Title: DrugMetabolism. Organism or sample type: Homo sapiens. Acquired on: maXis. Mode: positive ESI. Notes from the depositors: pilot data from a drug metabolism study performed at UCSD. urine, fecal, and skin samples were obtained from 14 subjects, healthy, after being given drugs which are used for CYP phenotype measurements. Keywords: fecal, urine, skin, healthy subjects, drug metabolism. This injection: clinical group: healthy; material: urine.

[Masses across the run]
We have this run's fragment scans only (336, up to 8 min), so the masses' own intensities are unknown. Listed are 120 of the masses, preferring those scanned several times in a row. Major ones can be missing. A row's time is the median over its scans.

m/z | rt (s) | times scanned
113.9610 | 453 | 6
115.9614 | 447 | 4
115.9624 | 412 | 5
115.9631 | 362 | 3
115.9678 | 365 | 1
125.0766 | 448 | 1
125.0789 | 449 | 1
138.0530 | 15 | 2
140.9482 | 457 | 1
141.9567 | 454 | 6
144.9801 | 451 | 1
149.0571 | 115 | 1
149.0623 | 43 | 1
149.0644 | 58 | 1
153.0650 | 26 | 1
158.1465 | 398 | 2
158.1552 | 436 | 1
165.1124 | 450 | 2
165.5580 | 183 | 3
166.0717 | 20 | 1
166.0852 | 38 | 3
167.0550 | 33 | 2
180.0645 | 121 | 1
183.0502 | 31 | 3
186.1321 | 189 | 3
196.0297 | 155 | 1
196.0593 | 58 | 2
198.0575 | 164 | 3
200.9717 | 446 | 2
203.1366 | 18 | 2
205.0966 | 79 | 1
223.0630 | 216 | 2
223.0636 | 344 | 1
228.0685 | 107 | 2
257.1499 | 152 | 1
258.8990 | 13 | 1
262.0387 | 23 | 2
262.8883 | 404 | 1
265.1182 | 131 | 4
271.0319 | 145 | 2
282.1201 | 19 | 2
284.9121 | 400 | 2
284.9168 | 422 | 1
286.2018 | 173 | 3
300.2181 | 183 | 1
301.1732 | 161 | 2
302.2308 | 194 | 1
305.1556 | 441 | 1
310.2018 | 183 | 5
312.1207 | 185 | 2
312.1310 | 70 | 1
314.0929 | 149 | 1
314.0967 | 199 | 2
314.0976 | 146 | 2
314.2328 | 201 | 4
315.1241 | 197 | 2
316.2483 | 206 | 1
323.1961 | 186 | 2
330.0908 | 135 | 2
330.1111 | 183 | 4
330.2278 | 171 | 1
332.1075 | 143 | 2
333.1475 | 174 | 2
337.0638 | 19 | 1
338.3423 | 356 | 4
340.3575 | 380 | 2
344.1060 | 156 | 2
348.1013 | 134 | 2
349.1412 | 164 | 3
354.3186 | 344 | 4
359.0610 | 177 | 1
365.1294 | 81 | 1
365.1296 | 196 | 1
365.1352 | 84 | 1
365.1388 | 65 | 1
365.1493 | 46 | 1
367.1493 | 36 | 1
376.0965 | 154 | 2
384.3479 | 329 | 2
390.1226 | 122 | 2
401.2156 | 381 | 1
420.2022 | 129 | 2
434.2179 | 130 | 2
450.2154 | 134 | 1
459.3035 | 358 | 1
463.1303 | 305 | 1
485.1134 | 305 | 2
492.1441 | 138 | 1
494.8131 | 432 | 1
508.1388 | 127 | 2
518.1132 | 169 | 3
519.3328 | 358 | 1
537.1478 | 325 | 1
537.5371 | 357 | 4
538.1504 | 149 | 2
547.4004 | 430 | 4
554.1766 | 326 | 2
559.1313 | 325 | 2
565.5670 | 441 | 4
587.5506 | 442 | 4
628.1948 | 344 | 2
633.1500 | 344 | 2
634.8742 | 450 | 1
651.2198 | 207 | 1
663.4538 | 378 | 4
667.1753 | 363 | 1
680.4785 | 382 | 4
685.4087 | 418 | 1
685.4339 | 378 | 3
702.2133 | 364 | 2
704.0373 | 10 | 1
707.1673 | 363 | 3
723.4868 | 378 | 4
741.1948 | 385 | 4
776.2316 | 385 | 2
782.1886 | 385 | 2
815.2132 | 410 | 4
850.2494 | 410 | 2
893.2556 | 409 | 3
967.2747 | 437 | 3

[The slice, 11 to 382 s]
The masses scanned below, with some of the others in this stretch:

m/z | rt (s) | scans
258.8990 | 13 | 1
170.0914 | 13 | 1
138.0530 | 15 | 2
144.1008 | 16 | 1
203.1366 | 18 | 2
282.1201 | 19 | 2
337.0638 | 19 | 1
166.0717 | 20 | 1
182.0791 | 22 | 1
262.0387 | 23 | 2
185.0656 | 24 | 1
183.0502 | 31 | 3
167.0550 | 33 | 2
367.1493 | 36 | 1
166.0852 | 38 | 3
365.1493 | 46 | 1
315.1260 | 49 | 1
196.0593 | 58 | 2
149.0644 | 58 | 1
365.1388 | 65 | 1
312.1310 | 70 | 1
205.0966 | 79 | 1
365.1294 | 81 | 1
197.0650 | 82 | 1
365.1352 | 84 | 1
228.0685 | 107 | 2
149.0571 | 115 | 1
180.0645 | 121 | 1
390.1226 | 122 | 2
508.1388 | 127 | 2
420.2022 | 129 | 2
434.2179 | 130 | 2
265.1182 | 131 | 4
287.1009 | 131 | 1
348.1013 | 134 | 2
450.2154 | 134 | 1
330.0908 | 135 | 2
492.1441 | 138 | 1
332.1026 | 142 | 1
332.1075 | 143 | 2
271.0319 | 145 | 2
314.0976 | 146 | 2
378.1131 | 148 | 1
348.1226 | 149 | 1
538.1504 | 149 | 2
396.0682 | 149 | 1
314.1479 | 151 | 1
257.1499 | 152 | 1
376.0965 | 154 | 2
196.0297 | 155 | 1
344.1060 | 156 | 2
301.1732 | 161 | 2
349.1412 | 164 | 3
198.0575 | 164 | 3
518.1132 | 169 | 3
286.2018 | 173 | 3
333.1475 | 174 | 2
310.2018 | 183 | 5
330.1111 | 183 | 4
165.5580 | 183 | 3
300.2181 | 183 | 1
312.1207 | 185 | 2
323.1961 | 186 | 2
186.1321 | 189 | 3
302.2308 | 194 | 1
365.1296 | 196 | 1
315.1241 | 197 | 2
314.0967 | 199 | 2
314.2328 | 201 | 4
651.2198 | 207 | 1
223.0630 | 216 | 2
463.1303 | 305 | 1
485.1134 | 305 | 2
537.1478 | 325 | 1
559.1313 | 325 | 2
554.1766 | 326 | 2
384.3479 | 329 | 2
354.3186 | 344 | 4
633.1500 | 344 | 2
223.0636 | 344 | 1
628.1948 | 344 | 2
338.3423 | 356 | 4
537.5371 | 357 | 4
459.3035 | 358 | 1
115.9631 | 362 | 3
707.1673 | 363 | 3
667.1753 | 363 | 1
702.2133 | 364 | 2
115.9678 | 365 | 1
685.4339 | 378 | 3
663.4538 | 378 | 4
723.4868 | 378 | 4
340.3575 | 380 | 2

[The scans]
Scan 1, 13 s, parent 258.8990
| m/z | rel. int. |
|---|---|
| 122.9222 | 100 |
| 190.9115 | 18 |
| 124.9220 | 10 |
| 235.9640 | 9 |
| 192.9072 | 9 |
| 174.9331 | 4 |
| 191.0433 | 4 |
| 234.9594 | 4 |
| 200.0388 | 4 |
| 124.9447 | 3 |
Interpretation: Likely inorganic or metal-containing ion.

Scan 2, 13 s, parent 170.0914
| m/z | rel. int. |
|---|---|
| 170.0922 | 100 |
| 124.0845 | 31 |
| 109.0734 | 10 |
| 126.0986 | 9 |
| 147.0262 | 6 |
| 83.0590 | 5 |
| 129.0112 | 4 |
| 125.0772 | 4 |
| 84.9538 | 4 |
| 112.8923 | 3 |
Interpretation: Ion formula C7H12N3O2+; adduct and structure open. A better scan would help confirm this.

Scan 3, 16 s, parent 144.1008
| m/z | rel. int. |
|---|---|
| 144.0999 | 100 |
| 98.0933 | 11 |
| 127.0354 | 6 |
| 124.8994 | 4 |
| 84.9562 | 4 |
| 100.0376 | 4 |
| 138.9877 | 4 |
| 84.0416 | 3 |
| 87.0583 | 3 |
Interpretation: Ion formula probably C7H14NO2+.

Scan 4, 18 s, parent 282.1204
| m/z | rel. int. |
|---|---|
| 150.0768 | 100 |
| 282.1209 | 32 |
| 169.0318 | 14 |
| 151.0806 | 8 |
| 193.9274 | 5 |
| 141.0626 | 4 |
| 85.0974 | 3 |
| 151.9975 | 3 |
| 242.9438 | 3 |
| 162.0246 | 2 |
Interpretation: Ion formula C11H16N5O4+; adduct and structure open.
Peaks: 150.0768 C6H8N5+ | 282.1209 precursor

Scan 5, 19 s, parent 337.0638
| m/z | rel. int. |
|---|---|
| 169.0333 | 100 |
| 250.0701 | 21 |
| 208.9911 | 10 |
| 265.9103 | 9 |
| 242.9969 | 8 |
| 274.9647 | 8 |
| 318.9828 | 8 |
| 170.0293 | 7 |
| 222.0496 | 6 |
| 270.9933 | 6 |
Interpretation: Ion formula C10H9N8O6+; adduct and structure open. A better scan would help confirm this.

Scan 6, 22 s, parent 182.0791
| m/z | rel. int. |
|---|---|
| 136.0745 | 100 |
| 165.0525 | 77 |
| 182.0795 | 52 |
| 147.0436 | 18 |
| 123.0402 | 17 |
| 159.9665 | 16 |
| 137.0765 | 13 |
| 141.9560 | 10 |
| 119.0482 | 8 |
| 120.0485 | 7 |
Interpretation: Likely Tyrosine, NC(Cc1ccc(O)cc1)C(=O)O (C9H11NO3, [M+H]+). A better scan would help confirm this.
Possible structures for C9H11NO3 [M+H]+ (probability): 0.90 Tyrosine, NC(Cc1ccc(O)cc1)C(=O)O | 0.10 not listed
Peaks: 119.0482 C8H7O+ | 136.0745 C8H10NO+ tyrosine immonium | 147.0436 C9H7O2+ | 165.0525 C9H9O3+ | 182.0795 precursor

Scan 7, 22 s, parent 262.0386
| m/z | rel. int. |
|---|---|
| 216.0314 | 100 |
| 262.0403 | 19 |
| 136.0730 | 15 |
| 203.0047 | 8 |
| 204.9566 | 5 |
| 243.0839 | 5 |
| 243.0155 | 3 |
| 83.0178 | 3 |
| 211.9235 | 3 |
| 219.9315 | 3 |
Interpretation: Tentatively tyrosine O-sulfate, NC(Cc1ccc(OS(=O)(=O)O)cc1)C(=O)O (C9H11NO6S, [M+H]+). Likely class: Carboxylic acids and derivatives. A better scan would help confirm this.
Possible structures for C9H11NO6S [M+H]+ (probability): 0.68 tyrosine O-sulfate, NC(Cc1ccc(OS(=O)(=O)O)cc1)C(=O)O | 0.32 not listed
Peaks: 216.0314 C8H10NO4S+

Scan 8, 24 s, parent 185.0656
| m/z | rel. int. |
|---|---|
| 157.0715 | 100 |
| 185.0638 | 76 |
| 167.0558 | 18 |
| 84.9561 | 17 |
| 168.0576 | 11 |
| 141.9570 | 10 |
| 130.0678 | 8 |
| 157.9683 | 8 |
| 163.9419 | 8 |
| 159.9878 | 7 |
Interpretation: Ranked ion formulas (unconfirmed): C6H9N4O3+ 0.18. Neutral losses: H2O to 167.0558, CO to 157.0715.

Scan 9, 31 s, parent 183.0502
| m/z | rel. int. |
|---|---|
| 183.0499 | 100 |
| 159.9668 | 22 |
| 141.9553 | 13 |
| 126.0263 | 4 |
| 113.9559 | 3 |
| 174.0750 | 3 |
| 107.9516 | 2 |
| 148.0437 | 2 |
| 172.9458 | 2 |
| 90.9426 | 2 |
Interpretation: Ion formula probably C6H7N4O3+. A better scan would help confirm this.

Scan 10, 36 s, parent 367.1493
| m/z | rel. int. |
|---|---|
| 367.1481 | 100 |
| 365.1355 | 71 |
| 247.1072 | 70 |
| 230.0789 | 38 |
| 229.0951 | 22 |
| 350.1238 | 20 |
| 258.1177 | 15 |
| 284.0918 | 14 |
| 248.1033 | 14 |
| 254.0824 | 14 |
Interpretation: Ion formula C17H23N2O7+; adduct and structure open. A better scan would help confirm this.
Peaks: 229.0951 C13H13N2O2+ | 230.0789 C13H12NO3+ | 247.1072 C13H15N2O3+ | 254.0824 C15H12NO3+ | 284.0918 C16H14NO4+ | 350.1238 C17H20NO7+ | 367.1481 precursor

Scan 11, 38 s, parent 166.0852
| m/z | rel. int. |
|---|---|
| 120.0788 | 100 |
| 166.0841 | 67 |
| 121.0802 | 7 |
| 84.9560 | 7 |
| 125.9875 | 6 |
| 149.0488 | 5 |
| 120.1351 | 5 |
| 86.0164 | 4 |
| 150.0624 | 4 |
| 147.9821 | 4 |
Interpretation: Likely Phenylalanine, NC(Cc1ccccc1)C(=O)O (C9H11NO2, [M+H]+). Likely class: Carboxylic acids and derivatives. A better scan would help confirm this.
Possible structures for C9H11NO2 [M+H]+ (probability): 0.83 Phenylalanine, NC(Cc1ccccc1)C(=O)O | 0.17 not listed
Peaks: 120.0788 C8H10N+ phenylalanine immonium | 166.0841 precursor

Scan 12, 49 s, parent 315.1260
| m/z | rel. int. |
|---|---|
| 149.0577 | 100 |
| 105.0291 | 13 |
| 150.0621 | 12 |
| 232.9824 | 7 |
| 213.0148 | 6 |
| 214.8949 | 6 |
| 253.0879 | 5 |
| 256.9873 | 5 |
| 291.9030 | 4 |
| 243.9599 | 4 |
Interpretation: Likely Diethylene glycol dibenzoate, O=C(OCCOCCOC(=O)c1ccccc1)c1ccccc1 (C18H18O5, [M+H]+). A better scan would help confirm this.
Possible structures for C18H18O5 [M+H]+ (probability): 0.75 Diethylene glycol dibenzoate, O=C(OCCOCCOC(=O)c1ccccc1)c1ccccc1 | 0.25 not listed
Peaks: 149.0577 C9H9O2+

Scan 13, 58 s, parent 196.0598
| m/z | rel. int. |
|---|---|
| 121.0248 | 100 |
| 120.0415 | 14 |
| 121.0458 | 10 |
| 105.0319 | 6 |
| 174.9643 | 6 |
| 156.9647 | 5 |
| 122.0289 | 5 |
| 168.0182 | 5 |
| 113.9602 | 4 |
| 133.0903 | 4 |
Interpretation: Ion formula C9H10NO4+; adduct and structure open. A better scan would help confirm this. Much of the strong signal is not assigned to this ion.

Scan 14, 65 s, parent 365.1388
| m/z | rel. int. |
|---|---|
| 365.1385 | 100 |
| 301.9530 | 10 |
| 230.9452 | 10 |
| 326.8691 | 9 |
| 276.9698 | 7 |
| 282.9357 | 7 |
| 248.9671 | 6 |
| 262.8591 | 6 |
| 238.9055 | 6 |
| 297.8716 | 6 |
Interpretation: Ion formula probably C20H22NaO5+. This ion alone may not settle the call.

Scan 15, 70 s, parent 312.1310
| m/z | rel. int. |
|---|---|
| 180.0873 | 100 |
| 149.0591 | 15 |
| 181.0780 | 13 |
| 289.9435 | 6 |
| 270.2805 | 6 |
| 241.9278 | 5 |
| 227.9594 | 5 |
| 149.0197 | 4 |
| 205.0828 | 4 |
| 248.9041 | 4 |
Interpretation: Ion C12H18N5O5+, likely [M+H]+ of C12H17N5O5; structure open. A better scan would help confirm this.
Possible structures for C12H17N5O5 [M+H]+ (probability): 0.27 N2,N2-Dimethylguanosine, CN(C)c1nc2c(ncn2C2OC(CO)C(O)C2O)c(=O)[nH]1 | 0.73 not listed
Peaks: 149.0197 C3H5N2O5+ | 149.0591 C9H9O2+ | 180.0873 C7H10N5O+ | 205.0828 C7H13N2O5+

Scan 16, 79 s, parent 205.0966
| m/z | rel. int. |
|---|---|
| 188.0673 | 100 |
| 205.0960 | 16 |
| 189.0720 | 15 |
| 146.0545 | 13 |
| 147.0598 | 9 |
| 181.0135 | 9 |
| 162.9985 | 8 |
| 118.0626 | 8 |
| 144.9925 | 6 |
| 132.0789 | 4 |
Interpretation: Ion formula C11H13N2O2+; adduct and structure open. A better scan would help confirm this.

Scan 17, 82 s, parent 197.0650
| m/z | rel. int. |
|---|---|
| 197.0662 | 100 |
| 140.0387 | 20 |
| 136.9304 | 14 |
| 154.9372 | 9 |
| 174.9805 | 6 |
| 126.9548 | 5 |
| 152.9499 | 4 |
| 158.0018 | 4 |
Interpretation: Ion formula probably C7H9N4O3+. A better scan would help confirm this.

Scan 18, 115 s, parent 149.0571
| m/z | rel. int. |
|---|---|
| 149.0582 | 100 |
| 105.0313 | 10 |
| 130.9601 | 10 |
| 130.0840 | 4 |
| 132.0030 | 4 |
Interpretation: Ion formula probably C7H10NaO2+. A better scan would help confirm this.

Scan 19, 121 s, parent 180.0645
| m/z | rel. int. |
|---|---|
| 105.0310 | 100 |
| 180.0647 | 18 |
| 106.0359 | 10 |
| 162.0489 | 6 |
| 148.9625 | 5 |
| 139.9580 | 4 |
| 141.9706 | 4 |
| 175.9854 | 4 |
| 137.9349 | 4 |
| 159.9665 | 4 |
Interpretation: Ion formula C9H10NO3+; adduct and structure open. A better scan would help confirm this. Much of the strong signal is not assigned to this ion.

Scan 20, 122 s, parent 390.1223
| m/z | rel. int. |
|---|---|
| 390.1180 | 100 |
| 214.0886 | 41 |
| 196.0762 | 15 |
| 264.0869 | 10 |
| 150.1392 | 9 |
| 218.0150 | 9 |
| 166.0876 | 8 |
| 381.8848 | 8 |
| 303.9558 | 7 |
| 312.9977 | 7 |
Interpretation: Ion C16H24NO8S+, likely [M]+ of C16H24NO8S; structure open. Likely class: Cinnamic acids and derivatives. A better scan would help confirm this.
Possible structures for C16H24NO8S [M]+ (probability): 0.12 COc1cc(C=CC(=O)OCC[N+](C)(C)C)cc(OC)c1OS(=O)(=O)O (in silico) | 0.88 not listed
Peaks: 166.0876 C6H16NO2S+ | 214.0886 C10H16NO2S+ | 390.1180 precursor

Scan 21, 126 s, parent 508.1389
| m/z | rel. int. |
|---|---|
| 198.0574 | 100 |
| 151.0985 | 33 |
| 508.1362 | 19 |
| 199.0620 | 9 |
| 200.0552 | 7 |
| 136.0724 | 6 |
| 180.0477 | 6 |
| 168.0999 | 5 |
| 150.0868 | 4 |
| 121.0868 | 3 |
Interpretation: Ion formula probably C22H26N3O9S+.
Possible structures for C22H25N3O9S [M+H]+ (probability): 0.14 COc1c(C)cnc(CS(=O)c2nc3ccc(OC4OC(C(=O)O)C(O)C(O)C4O)cc3[nH]2)c1C (in silico) | 0.86 not listed
Peaks: 168.0999 C9H14NO2+ | 198.0574 C9H12NO2S+ | 200.0552 C8H10NO5+ | 508.1362 precursor

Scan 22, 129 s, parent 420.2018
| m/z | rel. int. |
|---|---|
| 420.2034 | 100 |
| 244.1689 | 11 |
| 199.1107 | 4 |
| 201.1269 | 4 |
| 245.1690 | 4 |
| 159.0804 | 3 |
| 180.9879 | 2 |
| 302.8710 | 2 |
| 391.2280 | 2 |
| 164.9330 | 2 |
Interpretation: Ion formula probably C22H30NO7+.

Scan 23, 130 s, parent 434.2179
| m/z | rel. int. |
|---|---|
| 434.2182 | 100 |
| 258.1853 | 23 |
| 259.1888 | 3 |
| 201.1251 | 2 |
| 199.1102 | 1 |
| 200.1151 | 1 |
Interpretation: [M+H]+ of C23H31NO7; a weak lead is dextrorphan O-glucuronide, CN1CCC23CCCCC2C1Cc1ccc(OC2OC(C(=O)O)C(O)C(O)C2O)cc13 or something close to it.
Peaks: 199.1102 C14H15O+ | 201.1251 C14H17O+ | 258.1853 C17H24NO+ | 434.2182 precursor

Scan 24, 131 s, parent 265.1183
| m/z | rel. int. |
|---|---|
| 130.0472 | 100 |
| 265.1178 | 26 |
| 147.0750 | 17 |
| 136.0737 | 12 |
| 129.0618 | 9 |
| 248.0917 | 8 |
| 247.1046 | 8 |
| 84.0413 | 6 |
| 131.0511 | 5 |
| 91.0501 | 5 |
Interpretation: C13H16N2O4, seen as [M+H]+. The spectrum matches Phenylacetylglutamine, N=C(O)CCC(N=C(O)Cc1ccccc1)C(=O)O (MSI level 2).
Peaks: 91.0501 C2H7N2O2+ | 136.0737 C8H10NO+ | 147.0750 C5H11N2O3+ | 247.1046 C13H15N2O3+ | 248.0917 C13H14NO4+ | 265.1178 precursor

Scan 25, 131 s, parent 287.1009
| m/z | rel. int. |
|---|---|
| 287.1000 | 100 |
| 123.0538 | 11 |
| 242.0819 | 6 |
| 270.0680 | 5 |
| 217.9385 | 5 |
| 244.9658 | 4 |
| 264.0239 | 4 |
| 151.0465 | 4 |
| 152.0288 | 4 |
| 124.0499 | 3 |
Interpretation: Appears at about the same time as scan 24, and together they fit one molecule, C13H16N2O4, as [M+H]+ there and [M+Na]+ here. Tentatively Phenylacetylglutamine, NC(=O)CCC(NC(=O)Cc1ccccc1)C(=O)O (C13H16N2O4, [M+Na]+).

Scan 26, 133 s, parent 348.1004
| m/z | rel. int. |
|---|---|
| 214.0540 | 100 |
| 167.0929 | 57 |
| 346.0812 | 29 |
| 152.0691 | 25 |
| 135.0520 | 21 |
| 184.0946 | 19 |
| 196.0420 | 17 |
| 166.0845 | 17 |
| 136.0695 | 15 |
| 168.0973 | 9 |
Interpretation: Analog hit: 5-hydroxyomeprazole | COc1ccc2[nH]c(S(=O)Cc3ncc(CO)c(OC)c3C)nc2c1 | [M+H]+ | delta -14.0157 | -CH2. Likely C16H17N3O4S, observed as [M+H]+. Most simply one CH2 fewer (demethylated form or lower homolog), position undetermined. The scaffold is a hypothesis.
Peaks: 136.0695 C3H10N3O3+ | 152.0691 C8H10NO2+ | 166.0845 C9H12NO2+ | 184.0946 C9H14NO3+ | 196.0420 C9H10NO2S+ | 214.0540 C9H12NO3S+

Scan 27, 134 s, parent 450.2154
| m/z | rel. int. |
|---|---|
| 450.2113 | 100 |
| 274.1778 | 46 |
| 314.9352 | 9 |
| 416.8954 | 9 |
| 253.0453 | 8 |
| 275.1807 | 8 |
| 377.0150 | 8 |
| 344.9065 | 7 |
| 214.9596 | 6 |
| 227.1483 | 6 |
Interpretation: Ion formula probably C23H32NO8+. A better scan would help confirm this.

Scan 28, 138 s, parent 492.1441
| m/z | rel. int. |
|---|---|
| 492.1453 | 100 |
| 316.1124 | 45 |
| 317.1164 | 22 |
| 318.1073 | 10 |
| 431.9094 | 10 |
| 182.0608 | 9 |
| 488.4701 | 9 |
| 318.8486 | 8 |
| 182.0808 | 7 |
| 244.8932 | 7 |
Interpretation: Ranked ion formulas (unconfirmed): C30H22NO6+ 0.10. Neutral losses: C6H8O6 to 316.1124.

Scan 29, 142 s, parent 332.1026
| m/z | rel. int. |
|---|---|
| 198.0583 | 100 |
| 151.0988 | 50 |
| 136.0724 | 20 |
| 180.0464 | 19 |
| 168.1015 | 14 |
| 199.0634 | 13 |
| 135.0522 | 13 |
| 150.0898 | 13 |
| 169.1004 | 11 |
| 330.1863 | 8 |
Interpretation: Tentatively COc1c(C)cnc(CS(=O)c2nc3ccc(O)cc3[nH]2)c1C (C16H17N3O3S, [M+H]+). A better scan would help confirm this.
Possible structures for C16H17N3O3S [M+H]+ (probability): 0.61 COc1c(C)cnc(CS(=O)c2nc3ccc(O)cc3[nH]2)c1C | 0.39 not listed
Peaks: 136.0724 C3H10N3O3+ | 150.0898 C9H12NO+ | 168.1015 C9H14NO2+ | 169.1004 C13H13+ | 180.0464 C9H10NOS+ | 198.0583 C9H12NO2S+

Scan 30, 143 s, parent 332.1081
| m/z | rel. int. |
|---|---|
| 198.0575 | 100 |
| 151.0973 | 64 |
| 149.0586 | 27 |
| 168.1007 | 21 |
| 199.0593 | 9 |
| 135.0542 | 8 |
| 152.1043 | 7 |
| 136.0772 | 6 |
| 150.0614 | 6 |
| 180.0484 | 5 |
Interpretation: Likely COc1c(C)cnc(CS(=O)c2nc3ccc(O)cc3[nH]2)c1C (C16H17N3O3S, [M+H]+). Likely class: Benzimidazoles.
Possible structures for C16H17N3O3S [M+H]+ (probability): 0.72 COc1c(C)cnc(CS(=O)c2nc3ccc(O)cc3[nH]2)c1C | 0.03 COc1c(C)cnc(CS(=O)c2nc3c([nH]2)C=CCC3=O)c1C | 0.25 not listed
Peaks: 135.0542 C7H7N2O+ | 149.0586 C9H9O2+ | 168.1007 C9H14NO2+ | 180.0484 C9H10NOS+ | 198.0575 C9H12NO2S+

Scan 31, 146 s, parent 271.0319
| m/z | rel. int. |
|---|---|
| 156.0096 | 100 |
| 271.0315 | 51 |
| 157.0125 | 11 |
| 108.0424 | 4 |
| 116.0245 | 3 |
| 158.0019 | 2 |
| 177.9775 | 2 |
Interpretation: [M+H]+, C9H10N4O2S2, c1(C)nnc(NS(=O)(=O)c2ccc(N)cc2)s1, sulfamethizole [level 2] Regioisomers cannot be ruled out by MS2. Class: Benzene and substituted derivatives.
Peaks: 156.0096 C6H6NO2S+ | 158.0019 C4H4N3O2S+ | 271.0315 precursor

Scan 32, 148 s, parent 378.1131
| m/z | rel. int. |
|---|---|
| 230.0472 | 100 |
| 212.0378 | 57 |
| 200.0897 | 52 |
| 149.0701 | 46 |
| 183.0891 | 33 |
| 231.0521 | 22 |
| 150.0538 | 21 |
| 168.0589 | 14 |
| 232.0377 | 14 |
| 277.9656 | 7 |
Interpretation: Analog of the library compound (COc1ccc2[nH]c(S(=O)Cc3ncc(C(=O)O)c(OC)c3C)nc2c1); mass difference +2.0157, +H2. Ion C17H20N3O5S+, neutral C17H19N3O5S. The link is tentative.
Peaks: 149.0701 C8H9N2O+ | 150.0538 C8H8NO2+ | 168.0589 C7H10N3S+ | 183.0891 C12H11N2+ | 200.0897 C9H14NO4+ | 212.0378 C9H10NO3S+ | 230.0472 C9H12NO4S+

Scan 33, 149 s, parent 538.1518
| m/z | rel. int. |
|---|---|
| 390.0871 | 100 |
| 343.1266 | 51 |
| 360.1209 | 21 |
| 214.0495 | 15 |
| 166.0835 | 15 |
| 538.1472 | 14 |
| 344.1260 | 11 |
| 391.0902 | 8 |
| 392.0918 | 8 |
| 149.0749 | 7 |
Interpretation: Level 3: C23H27N3O10S | [M+H]+ | COc1ccc2[nH]c(S(=O)Cc3ncc(COC4OC(C(=O)O)C(O)C(O)C4O)c(OC)c3C)nc2c1 or isomer.
Peaks: 149.0749 C5H13N2OS+ | 538.1472 precursor

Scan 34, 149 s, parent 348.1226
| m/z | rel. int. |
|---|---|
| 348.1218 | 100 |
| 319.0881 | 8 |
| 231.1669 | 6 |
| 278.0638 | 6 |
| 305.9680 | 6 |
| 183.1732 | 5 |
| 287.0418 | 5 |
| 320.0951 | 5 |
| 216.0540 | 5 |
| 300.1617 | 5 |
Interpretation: Ion formula probably C21H18NO4+. A better scan would help confirm this.

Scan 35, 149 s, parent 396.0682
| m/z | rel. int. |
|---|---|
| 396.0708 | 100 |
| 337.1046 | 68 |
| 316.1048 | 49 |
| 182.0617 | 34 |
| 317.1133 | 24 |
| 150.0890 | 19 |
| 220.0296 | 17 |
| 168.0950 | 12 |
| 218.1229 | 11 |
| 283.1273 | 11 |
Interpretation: Ion C16H18N3O5S2+, likely [M+H]+ of C16H17N3O5S2; structure open. A better scan would help confirm this.
Possible structures for C16H17N3O5S2 [M+H]+ (probability): 0.13 COc1c(C)cnc(CSc2nc3ccc(OS(=O)(=O)O)cc3[nH]2)c1C (in silico) | 0.87 not listed
Peaks: 150.0890 C9H12NO+ | 182.0617 C9H12NOS+ | 317.1133 C16H17N2O5+ | 396.0708 precursor

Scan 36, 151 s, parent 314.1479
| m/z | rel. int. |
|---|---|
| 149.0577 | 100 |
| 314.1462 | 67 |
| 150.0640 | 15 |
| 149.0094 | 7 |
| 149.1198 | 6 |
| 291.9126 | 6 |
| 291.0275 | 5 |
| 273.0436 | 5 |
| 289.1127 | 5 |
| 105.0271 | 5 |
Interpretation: Ranked ion formulas (unconfirmed): C17H20N3O3+ 0.09.

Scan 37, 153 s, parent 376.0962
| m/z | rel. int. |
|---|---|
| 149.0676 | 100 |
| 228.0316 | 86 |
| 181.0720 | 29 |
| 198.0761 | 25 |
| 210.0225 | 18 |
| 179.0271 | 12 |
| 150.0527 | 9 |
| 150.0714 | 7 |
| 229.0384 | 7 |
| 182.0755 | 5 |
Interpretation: [M+H]+ of C17H17N3O5S; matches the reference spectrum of COc1ccc2[nH]c(S(=O)Cc3ncc(C(=O)O)c(OC)c3C)nc2c1.
Peaks: 150.0527 C8H8NO2+ | 179.0271 C8H7N2OS+ | 198.0761 C9H12NO4+ | 210.0225 C9H8NO3S+ | 228.0316 C9H10NO4S+

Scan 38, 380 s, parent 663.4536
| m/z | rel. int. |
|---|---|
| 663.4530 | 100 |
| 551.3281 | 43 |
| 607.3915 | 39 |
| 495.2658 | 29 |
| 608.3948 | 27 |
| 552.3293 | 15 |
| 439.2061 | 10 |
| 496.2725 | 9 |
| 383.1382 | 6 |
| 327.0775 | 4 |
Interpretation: C42H63O4P, seen as [M+H]+. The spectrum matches Tris(2,4-di-tert-butylphenyl)phosphate, CC(C)(C)c1ccc(OP(=O)(Oc2ccc(C(C)(C)C)cc2C(C)(C)C)Oc2ccc(C(C)(C)C)cc2C(C)(C)C)c(C(C)(C)C)c1 (MSI level 2).
Peaks: 383.1382 C22H24O4P+ | 495.2658 C30H40O4P+ | 551.3281 C34H48O4P+ | 607.3915 C38H56O4P+ | 663.4530 precursor

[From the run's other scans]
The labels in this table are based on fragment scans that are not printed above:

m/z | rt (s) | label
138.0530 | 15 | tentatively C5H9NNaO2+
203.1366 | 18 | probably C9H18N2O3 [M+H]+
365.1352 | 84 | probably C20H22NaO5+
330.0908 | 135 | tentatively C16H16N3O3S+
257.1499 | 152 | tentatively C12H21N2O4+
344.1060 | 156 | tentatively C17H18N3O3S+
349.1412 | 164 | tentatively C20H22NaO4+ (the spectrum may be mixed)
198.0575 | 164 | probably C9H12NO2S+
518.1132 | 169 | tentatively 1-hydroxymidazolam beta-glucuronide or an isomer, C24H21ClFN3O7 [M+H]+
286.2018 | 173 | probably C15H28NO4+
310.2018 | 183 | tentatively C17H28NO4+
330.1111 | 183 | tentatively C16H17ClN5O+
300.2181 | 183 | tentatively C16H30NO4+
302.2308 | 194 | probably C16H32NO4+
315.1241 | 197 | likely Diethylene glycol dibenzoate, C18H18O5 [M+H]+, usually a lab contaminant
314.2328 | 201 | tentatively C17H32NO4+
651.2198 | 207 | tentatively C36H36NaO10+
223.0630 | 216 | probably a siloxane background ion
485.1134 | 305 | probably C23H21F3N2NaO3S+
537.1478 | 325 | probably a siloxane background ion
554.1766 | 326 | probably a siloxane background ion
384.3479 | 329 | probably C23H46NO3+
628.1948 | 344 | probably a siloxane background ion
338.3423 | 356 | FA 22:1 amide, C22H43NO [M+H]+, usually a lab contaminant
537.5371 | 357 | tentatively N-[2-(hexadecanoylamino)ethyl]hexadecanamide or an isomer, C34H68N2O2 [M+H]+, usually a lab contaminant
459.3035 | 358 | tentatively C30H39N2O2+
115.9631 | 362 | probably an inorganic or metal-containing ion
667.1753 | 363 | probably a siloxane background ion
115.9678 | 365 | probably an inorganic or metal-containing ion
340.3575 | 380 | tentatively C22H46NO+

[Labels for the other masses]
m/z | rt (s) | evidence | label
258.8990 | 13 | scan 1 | probably an inorganic or metal-containing ion
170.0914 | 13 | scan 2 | probably C7H12N3O2+
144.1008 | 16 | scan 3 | tentatively C7H14NO2+
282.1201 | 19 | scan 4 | C11H16N5O4+
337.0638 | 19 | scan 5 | probably C10H9N8O6+
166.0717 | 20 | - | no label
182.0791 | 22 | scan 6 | likely Tyrosine, C9H11NO3 [M+H]+
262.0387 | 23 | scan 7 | tentatively tyrosine O-sulfate, C9H11NO6S [M+H]+
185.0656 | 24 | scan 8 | no label
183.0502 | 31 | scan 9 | tentatively C6H7N4O3+
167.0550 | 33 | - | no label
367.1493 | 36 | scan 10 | probably C17H23N2O7+
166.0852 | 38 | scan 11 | likely Phenylalanine, C9H11NO2 [M+H]+
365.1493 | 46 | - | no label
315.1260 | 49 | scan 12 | likely Diethylene glycol dibenzoate, C18H18O5 [M+H]+, usually a lab contaminant
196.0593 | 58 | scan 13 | probably C9H10NO4+ (the spectrum may be mixed)
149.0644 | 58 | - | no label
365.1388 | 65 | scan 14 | tentatively C20H22NaO5+
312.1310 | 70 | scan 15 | probably C12H17N5O5 [M+H]+
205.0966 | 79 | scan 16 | probably C11H13N2O2+
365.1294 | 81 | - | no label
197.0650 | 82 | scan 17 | tentatively C7H9N4O3+
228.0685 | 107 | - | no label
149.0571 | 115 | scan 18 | tentatively C7H10NaO2+
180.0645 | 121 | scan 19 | probably C9H10NO3+ (the spectrum may be mixed)
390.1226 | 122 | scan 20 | probably C16H24NO8S [M]+
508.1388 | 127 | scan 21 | tentatively C22H26N3O9S+
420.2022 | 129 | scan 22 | tentatively C22H30NO7+
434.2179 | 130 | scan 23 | tentatively dextrorphan O-glucuronide or an isomer, C23H31NO7 [M+H]+
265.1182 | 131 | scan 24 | putatively Phenylacetylglutamine, C13H16N2O4 [M+H]+
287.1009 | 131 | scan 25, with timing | probably [M+Na]+ of the molecule that gives 265.1182 (putatively Phenylacetylglutamine)
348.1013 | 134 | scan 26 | probably C16H17N3O4S [M+H]+
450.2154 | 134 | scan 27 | tentatively C23H32NO8+
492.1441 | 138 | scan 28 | no label
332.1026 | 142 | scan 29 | tentatively COc1c(C)cnc(CS(=O)c2nc3ccc(O)cc3[nH]2)c1C, C16H17N3O3S [M+H]+
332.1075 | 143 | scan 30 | likely COc1c(C)cnc(CS(=O)c2nc3ccc(O)cc3[nH]2)c1C, C16H17N3O3S [M+H]+
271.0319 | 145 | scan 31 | putatively sulfamethizole, C9H10N4O2S2 [M+H]+, often an added standard
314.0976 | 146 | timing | probably [M+H-H2O]+ of the molecule that gives 332.1075 (likely COc1c(C)cnc(CS(=O)c2nc3ccc(O)cc3[nH]2)c1C)
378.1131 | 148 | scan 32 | C17H20N3O5S+
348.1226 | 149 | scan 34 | tentatively C21H18NO4+
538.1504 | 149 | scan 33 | tentatively COc1ccc2[nH]c(S(=O)Cc3ncc(COC4OC(C(=O)O)C(O)C(O)C4O)c(OC)c3C)nc2c1 or an isomer, C23H27N3O10S [M+H]+
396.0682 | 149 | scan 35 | probably C16H17N3O5S2 [M+H]+
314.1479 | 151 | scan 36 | no label
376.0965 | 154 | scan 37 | putatively COc1ccc2[nH]c(S(=O)Cc3ncc(C(=O)O)c(OC)c3C)nc2c1, C17H17N3O5S [M+H]+
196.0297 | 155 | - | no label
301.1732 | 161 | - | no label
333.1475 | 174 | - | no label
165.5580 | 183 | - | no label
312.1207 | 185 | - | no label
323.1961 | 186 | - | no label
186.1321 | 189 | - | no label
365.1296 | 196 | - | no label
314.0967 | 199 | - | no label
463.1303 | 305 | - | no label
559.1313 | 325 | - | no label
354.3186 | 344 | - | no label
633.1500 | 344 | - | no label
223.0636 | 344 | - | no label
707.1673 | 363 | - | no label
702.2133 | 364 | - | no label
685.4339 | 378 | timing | probably [M+Na]+ of the molecule that gives 663.4538 (putatively Tris(2,4-di-tert-butylphenyl)phosphate), usually a lab contaminant
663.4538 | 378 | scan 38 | putatively Tris(2,4-di-tert-butylphenyl)phosphate, C42H63O4P [M+H]+, usually a lab contaminant
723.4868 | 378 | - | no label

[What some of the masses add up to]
- At 131 s, 2 masses probably come from one molecule, putatively Phenylacetylglutamine (C13H16N2O4): 265.1182 [M+H]+ and 287.1009 [M+Na]+.
- At 143 s, 2 masses probably come from one molecule, likely COc1c(C)cnc(CS(=O)c2nc3ccc(O)cc3[nH]2)c1C (C16H17N3O3S): 332.1075 [M+H]+ and 314.0976 [M+H-H2O]+.
- At 378 s, 2 masses probably come from one molecule, putatively Tris(2,4-di-tert-butylphenyl)phosphate (C42H63O4P), usually a lab contaminant: 663.4538 [M+H]+ and 685.4339 [M+Na]+.